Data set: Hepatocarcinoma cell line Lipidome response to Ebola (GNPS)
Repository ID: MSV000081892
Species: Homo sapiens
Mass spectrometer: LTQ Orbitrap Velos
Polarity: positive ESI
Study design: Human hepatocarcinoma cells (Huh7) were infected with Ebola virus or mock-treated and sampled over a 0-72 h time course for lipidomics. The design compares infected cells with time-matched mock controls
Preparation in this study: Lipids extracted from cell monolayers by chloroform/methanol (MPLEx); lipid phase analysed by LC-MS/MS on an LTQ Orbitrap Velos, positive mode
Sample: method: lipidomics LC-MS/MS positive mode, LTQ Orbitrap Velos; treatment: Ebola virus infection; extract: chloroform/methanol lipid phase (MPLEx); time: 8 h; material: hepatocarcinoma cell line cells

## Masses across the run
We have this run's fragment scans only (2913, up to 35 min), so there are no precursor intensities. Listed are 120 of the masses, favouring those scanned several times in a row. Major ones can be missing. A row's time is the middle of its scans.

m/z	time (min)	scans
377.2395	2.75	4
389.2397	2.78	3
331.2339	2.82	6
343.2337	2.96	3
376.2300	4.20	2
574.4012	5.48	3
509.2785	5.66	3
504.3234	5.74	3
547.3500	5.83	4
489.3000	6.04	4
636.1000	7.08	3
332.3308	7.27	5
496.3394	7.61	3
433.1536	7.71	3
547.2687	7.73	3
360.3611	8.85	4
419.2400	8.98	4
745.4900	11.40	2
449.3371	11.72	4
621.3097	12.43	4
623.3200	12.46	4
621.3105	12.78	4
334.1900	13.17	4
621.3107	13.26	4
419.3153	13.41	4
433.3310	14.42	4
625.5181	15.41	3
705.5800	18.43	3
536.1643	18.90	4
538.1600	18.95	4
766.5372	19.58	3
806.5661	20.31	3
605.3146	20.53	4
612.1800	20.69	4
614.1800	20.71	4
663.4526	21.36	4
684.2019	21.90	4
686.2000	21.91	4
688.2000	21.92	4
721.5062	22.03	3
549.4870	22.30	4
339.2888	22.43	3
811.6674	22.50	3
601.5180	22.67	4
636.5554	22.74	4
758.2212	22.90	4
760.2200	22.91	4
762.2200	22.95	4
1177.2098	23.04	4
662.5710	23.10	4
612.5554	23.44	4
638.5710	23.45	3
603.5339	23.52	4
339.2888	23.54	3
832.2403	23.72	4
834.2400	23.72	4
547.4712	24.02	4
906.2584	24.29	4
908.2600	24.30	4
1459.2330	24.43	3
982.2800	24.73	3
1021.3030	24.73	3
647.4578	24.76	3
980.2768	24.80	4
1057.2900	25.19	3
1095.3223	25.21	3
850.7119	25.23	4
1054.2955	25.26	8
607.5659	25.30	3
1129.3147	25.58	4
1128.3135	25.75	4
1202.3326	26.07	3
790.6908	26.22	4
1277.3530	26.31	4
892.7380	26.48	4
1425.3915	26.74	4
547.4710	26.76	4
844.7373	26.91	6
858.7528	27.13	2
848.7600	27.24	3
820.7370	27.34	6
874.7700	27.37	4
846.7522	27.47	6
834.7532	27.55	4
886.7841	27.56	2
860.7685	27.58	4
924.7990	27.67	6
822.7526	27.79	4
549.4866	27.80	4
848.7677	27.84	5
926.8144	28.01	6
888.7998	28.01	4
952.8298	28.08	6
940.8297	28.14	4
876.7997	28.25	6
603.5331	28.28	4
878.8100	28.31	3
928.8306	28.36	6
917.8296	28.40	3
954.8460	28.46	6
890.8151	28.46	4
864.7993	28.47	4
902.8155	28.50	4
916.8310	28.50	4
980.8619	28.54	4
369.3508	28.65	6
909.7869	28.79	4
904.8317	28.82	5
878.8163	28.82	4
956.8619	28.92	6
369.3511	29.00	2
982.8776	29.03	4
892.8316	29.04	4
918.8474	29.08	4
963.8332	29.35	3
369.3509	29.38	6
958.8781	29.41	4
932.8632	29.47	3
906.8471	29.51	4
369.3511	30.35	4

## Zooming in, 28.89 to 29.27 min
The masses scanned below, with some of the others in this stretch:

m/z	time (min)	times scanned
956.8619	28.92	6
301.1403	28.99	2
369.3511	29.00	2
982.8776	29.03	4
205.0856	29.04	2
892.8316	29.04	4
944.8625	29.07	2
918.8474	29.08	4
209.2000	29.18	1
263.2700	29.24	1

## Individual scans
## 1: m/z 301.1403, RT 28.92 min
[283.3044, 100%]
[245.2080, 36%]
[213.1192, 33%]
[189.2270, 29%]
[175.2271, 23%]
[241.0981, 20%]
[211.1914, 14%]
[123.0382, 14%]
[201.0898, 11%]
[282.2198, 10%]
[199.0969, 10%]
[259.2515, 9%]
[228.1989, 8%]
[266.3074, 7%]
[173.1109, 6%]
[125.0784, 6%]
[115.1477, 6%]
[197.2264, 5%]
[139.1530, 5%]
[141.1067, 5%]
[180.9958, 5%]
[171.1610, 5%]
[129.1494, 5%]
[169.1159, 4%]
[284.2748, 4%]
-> Composition C16H22NaO4+; not identified further. Another ion of the same compound would help confirm this. Much of the strong signal is not assigned to this ion.

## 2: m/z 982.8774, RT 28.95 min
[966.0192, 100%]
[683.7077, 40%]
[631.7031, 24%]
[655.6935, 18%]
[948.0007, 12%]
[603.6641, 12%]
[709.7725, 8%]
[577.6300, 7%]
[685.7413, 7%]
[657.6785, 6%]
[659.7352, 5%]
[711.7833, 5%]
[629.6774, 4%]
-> Tentative composition C63H116NO6+. A better scan would help confirm this. Much of the strong signal is not assigned to this ion.

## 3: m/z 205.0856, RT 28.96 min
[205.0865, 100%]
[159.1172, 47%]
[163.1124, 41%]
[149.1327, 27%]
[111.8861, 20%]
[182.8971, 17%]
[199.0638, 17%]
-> Composition C12H13O3+; not identified further. A better scan would help confirm this.

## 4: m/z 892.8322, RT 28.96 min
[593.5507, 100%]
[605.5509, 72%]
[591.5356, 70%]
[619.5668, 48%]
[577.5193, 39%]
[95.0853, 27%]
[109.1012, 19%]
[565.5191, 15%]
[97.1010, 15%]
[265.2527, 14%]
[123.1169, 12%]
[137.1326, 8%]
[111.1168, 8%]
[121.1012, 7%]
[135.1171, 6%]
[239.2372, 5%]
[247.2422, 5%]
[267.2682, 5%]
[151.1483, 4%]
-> triacylglycerol; TG 53:1; C56H106O6; [M+NH4]+.
Peak formulas, by exact mass: m/z 95.0853 C7H11+; m/z 97.1010 C7H13+; m/z 109.1012 C8H13+; m/z 111.1168 C8H15+; m/z 121.1012 C9H13+; m/z 123.1169 C9H15+; m/z 135.1171 C10H15+; m/z 137.1326 C10H17+; m/z 151.1483 C11H19+; m/z 239.2372 C16H31O+; m/z 247.2422 C18H31+; m/z 265.2527 C18H33O+; m/z 267.2682 C18H35O+; m/z 565.5191 C36H69O4+; m/z 577.5193 C37H69O4+; m/z 591.5356 C38H71O4+; m/z 593.5507 C38H73O4+; m/z 605.5509 C39H73O4+; m/z 619.5668 C40H75O4+

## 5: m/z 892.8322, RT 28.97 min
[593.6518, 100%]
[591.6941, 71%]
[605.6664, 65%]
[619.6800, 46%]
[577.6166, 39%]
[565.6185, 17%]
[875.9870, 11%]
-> Composition C56H110NO6+; not identified further. A better scan would help confirm this.

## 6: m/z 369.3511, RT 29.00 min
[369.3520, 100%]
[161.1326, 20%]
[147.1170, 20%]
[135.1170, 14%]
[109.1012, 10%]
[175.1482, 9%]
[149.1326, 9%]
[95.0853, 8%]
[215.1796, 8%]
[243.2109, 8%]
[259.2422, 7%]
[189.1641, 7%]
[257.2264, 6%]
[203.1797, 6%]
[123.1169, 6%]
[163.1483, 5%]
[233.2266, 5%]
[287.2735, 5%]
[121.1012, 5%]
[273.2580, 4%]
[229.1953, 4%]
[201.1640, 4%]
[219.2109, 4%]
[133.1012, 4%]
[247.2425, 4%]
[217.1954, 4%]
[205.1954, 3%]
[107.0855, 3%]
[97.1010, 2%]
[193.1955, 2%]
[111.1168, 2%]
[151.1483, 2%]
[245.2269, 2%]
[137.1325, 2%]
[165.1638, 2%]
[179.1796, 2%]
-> Composition C27H45+; not identified further. Estimated probability 1.00. Class: Steroids and steroid derivatives.
Peak formulas, by exact mass: m/z 95.0853 C7H11+; m/z 97.1010 C7H13+; m/z 107.0855 C8H11+; m/z 109.1012 C8H13+; m/z 111.1168 C8H15+; m/z 121.1012 C9H13+; m/z 123.1169 C9H15+; m/z 133.1012 C10H13+; m/z 135.1170 C10H15+; m/z 137.1325 C10H17+; m/z 147.1170 C11H15+; m/z 149.1326 C11H17+; m/z 151.1483 C11H19+; m/z 161.1326 C12H17+; m/z 163.1483 C12H19+; m/z 165.1638 C12H21+; m/z 175.1482 C13H19+ loss of C14H26; m/z 179.1796 C13H23+ loss of C14H22; m/z 189.1641 C14H21+ loss of C13H24; m/z 193.1955 C14H25+ loss of C13H20; m/z 201.1640 C15H21+ loss of C12H24; m/z 203.1797 C15H23+ loss of C12H22; m/z 205.1954 C15H25+ loss of C12H20; m/z 215.1796 C16H23+ loss of C11H22; m/z 217.1954 C16H25+ loss of C11H20; m/z 219.2109 C16H27+ loss of C11H18; m/z 229.1953 C17H25+ loss of C10H20; m/z 233.2266 C17H29+ loss of C10H16; m/z 243.2109 C18H27+ loss of C9H18; m/z 245.2269 C18H29+ loss of C9H16; m/z 247.2425 C18H31+ loss of C9H14; m/z 257.2264 C19H29+ loss of C8H16; m/z 259.2422 C19H31+ loss of C8H14; m/z 273.2580 C20H33+ loss of C7H12; m/z 287.2735 C21H35+ loss of C6H10; m/z 369.3520 C27H45+ (precursor)

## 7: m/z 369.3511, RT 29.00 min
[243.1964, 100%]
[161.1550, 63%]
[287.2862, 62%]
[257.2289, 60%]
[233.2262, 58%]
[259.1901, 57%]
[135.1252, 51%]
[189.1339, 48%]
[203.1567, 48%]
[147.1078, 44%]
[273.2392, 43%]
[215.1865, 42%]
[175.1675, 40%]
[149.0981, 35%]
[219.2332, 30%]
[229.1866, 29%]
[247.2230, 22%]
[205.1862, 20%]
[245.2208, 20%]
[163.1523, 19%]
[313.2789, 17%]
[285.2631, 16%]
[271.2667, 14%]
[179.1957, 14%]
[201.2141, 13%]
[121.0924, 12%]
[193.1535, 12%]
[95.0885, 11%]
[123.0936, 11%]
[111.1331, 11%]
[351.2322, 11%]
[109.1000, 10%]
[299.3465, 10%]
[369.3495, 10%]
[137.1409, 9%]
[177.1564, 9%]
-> Tentative composition C27H45+. A better scan would help confirm this. Much of the strong signal is not assigned to this ion.

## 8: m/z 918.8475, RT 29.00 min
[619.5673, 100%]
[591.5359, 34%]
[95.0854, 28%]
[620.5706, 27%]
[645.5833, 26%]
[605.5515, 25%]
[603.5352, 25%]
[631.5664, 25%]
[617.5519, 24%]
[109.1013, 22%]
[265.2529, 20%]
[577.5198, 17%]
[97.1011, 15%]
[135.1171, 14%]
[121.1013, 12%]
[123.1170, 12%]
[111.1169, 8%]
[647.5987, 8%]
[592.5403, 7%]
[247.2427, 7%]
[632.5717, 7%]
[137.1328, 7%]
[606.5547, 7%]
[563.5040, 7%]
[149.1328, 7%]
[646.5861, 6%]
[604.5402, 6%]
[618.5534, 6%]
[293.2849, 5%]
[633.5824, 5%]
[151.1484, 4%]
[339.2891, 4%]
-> Lipid: TG 55:2 (C58H108O6, [M+NH4]+).
Peak formulas, by exact mass: m/z 95.0854 C7H11+; m/z 97.1011 C7H13+; m/z 109.1013 C8H13+; m/z 111.1169 C8H15+; m/z 121.1013 C9H13+; m/z 123.1170 C9H15+; m/z 135.1171 C10H15+; m/z 137.1328 C10H17+; m/z 149.1328 C11H17+; m/z 151.1484 C11H19+; m/z 247.2427 C18H31+; m/z 265.2529 C18H33O+; m/z 293.2849 C20H37O+; m/z 339.2891 C21H39O3+; m/z 563.5040 C36H67O4+; m/z 577.5198 C37H69O4+; m/z 591.5359 C38H71O4+; m/z 603.5352 C39H71O4+; m/z 605.5515 C39H73O4+; m/z 617.5519 C40H73O4+; m/z 619.5673 C40H75O4+; m/z 631.5664 C41H75O4+; m/z 633.5824 C41H77O4+; m/z 645.5833 C42H77O4+; m/z 647.5987 C42H79O4+

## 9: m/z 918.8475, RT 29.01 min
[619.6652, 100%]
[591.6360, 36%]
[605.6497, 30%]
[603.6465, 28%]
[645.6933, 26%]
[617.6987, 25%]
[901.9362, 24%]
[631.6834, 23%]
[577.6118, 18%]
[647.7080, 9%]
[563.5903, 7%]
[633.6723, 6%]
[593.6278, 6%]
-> Tentative composition C58H112NO6+. Estimated probability 0.85. Class: Glycerolipids.
Peak formulas, by exact mass: m/z 603.6465 C42H83O+; m/z 617.6987 C44H89+; m/z 645.6933 C45H89O+; m/z 647.7080 C45H91O+

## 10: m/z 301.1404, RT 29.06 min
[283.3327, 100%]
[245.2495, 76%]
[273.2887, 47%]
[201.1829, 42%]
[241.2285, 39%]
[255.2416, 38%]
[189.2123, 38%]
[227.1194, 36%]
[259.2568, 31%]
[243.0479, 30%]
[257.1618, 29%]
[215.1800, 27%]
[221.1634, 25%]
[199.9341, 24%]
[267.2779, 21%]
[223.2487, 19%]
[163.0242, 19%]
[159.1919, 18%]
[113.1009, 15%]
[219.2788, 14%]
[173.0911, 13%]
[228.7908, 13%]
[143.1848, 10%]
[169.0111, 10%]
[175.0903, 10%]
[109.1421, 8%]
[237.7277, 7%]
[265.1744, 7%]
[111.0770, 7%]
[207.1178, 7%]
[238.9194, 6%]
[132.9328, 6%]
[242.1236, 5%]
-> Composition C16H22NaO4+; not identified further. Another ion of the same compound would help confirm this. Much of the strong signal is not assigned to this ion.

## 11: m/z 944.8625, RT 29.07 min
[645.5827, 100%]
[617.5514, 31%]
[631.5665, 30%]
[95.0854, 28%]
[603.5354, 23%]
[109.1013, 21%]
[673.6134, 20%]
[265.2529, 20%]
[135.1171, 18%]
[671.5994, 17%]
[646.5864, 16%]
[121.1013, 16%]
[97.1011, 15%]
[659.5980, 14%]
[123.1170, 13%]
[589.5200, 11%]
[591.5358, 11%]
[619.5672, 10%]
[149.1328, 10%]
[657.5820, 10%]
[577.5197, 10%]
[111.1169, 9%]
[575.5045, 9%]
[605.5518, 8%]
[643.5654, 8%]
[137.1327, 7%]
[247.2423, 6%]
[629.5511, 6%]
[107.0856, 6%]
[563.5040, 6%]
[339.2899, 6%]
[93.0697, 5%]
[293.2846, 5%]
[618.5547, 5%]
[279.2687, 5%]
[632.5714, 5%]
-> [M+NH4]+ of TG 57:3, C60H110O6 (rule-based lipid annotation). Sum composition; the individual chains are not resolved.
Peak formulas, by exact mass: m/z 93.0697 C7H9+; m/z 95.0854 C7H11+; m/z 97.1011 C7H13+; m/z 107.0856 C8H11+; m/z 109.1013 C8H13+; m/z 111.1169 C8H15+; m/z 121.1013 C9H13+; m/z 123.1170 C9H15+; m/z 135.1171 C10H15+; m/z 137.1327 C10H17+; m/z 149.1328 C11H17+; m/z 247.2423 C18H31+; m/z 265.2529 C18H33O+; m/z 279.2687 C19H35O+; m/z 293.2846 C20H37O+; m/z 339.2899 C21H39O3+; m/z 563.5040 C36H67O4+; m/z 575.5045 C37H67O4+; m/z 577.5197 C37H69O4+; m/z 589.5200 C38H69O4+; m/z 591.5358 C38H71O4+; m/z 603.5354 C39H71O4+; m/z 605.5518 C39H73O4+; m/z 617.5514 C40H73O4+; m/z 619.5672 C40H75O4+; m/z 629.5511 C41H73O4+; m/z 631.5665 C41H75O4+; m/z 643.5654 C42H75O4+; m/z 645.5827 C42H77O4+; m/z 657.5820 C43H77O4+; m/z 659.5980 C43H79O4+; m/z 671.5994 C44H79O4+; m/z 673.6134 C44H81O4+

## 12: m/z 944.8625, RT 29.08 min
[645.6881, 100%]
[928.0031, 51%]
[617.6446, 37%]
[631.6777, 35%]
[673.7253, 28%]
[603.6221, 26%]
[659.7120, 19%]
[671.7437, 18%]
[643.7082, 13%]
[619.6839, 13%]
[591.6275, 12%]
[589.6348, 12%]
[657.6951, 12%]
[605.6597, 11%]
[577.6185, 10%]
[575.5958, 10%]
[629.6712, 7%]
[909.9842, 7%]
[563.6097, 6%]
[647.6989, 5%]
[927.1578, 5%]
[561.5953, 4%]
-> Composition C60H114NO6+; not identified further.

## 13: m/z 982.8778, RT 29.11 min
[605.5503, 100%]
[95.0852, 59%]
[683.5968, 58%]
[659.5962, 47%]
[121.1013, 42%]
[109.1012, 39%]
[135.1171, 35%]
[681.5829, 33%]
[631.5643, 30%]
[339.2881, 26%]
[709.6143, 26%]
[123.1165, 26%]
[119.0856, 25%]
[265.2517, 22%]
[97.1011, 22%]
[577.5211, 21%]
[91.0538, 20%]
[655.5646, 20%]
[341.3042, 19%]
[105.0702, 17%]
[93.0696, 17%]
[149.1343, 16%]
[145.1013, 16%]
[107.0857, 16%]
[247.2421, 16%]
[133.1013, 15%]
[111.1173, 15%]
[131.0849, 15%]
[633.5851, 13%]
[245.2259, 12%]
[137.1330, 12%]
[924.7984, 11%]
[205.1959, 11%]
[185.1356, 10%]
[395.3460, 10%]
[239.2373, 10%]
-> Level 3: TG 60:5 | C63H112O6 | [M+NH4]+.
Peak formulas, by exact mass: m/z 91.0538 C7H7+; m/z 93.0696 C7H9+; m/z 95.0852 C7H11+; m/z 97.1011 C7H13+; m/z 105.0702 C8H9+; m/z 107.0857 C8H11+; m/z 109.1012 C8H13+; m/z 111.1173 C8H15+; m/z 119.0856 C9H11+; m/z 121.1013 C9H13+; m/z 123.1165 C9H15+; m/z 131.0849 C10H11+; m/z 133.1013 C10H13+; m/z 135.1171 C10H15+; m/z 137.1330 C10H17+; m/z 145.1013 C11H13+; m/z 205.1959 C15H25+; m/z 239.2373 C16H31O+; m/z 245.2259 C18H29+; m/z 247.2421 C18H31+; m/z 265.2517 C18H33O+; m/z 339.2881 C21H39O3+; m/z 341.3042 C21H41O3+; m/z 577.5211 C37H69O4+; m/z 605.5503 C39H73O4+; m/z 631.5643 C41H75O4+; m/z 633.5851 C44H75NO+•; m/z 655.5646 C43H75O4+; m/z 659.5962 C43H79O4+; m/z 681.5829 C45H77O4+; m/z 683.5968 C45H79O4+; m/z 709.6143 C47H81O4+; m/z 924.7984 C59H106NO6+ loss of C4H10

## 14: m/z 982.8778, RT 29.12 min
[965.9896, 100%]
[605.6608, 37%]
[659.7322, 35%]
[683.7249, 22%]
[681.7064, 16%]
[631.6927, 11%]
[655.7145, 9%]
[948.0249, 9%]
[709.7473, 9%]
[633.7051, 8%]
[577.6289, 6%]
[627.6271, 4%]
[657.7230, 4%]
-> Tentative composition C63H116NO6+. A better scan would help confirm this.

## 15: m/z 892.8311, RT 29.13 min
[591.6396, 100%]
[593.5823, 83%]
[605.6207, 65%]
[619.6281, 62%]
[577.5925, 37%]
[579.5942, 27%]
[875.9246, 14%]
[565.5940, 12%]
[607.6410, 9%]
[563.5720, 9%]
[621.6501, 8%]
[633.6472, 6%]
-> Tentative composition C56H110NO6+. A better scan would help confirm this.

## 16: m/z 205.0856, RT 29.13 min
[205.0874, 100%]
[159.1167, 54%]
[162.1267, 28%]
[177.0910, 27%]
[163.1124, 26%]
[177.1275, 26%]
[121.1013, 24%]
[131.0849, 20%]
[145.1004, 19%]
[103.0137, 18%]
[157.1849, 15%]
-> Tentative composition C12H13O3+. A better scan would help confirm this.

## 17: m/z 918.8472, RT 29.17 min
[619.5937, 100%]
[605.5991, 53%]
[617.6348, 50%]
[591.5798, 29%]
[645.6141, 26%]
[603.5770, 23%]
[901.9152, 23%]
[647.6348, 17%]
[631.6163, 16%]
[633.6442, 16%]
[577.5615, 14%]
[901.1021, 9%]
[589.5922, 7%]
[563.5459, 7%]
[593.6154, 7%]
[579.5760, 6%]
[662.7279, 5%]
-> Tentative composition C58H112NO6+.

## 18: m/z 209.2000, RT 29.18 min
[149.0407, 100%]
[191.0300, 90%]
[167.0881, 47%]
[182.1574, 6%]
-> Reads as siloxane background ion. A better scan would help confirm this. Estimated probability 0.90.

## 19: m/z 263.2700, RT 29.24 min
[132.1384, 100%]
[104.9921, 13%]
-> Tentative composition C14H35N2O2+. Estimated probability 0.74.
Peak formulas, by exact mass: m/z 132.1384 C7H18NO+ loss of C7H17NO

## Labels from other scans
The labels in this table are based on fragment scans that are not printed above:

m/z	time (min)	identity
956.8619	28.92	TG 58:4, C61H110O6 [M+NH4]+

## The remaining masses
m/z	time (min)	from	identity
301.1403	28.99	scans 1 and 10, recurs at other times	probably C16H22NaO4+ (the spectrum may be mixed) (perhaps background, or a peak's tail)
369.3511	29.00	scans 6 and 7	C27H45+
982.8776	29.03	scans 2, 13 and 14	TG 60:5, C63H112O6 [M+NH4]+
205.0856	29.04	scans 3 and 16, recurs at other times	probably C12H13O3+ (perhaps background, or a peak's tail)
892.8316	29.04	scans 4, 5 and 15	TG 53:1, C56H106O6 [M+NH4]+
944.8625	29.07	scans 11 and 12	TG 57:3, C60H110O6 [M+NH4]+
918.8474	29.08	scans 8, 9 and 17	TG 55:2, C58H108O6 [M+NH4]+
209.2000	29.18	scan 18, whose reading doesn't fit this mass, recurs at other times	unlabelled (perhaps background, or a peak's tail)
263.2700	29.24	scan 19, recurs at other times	tentatively C14H35N2O2+ (perhaps background, or a peak's tail)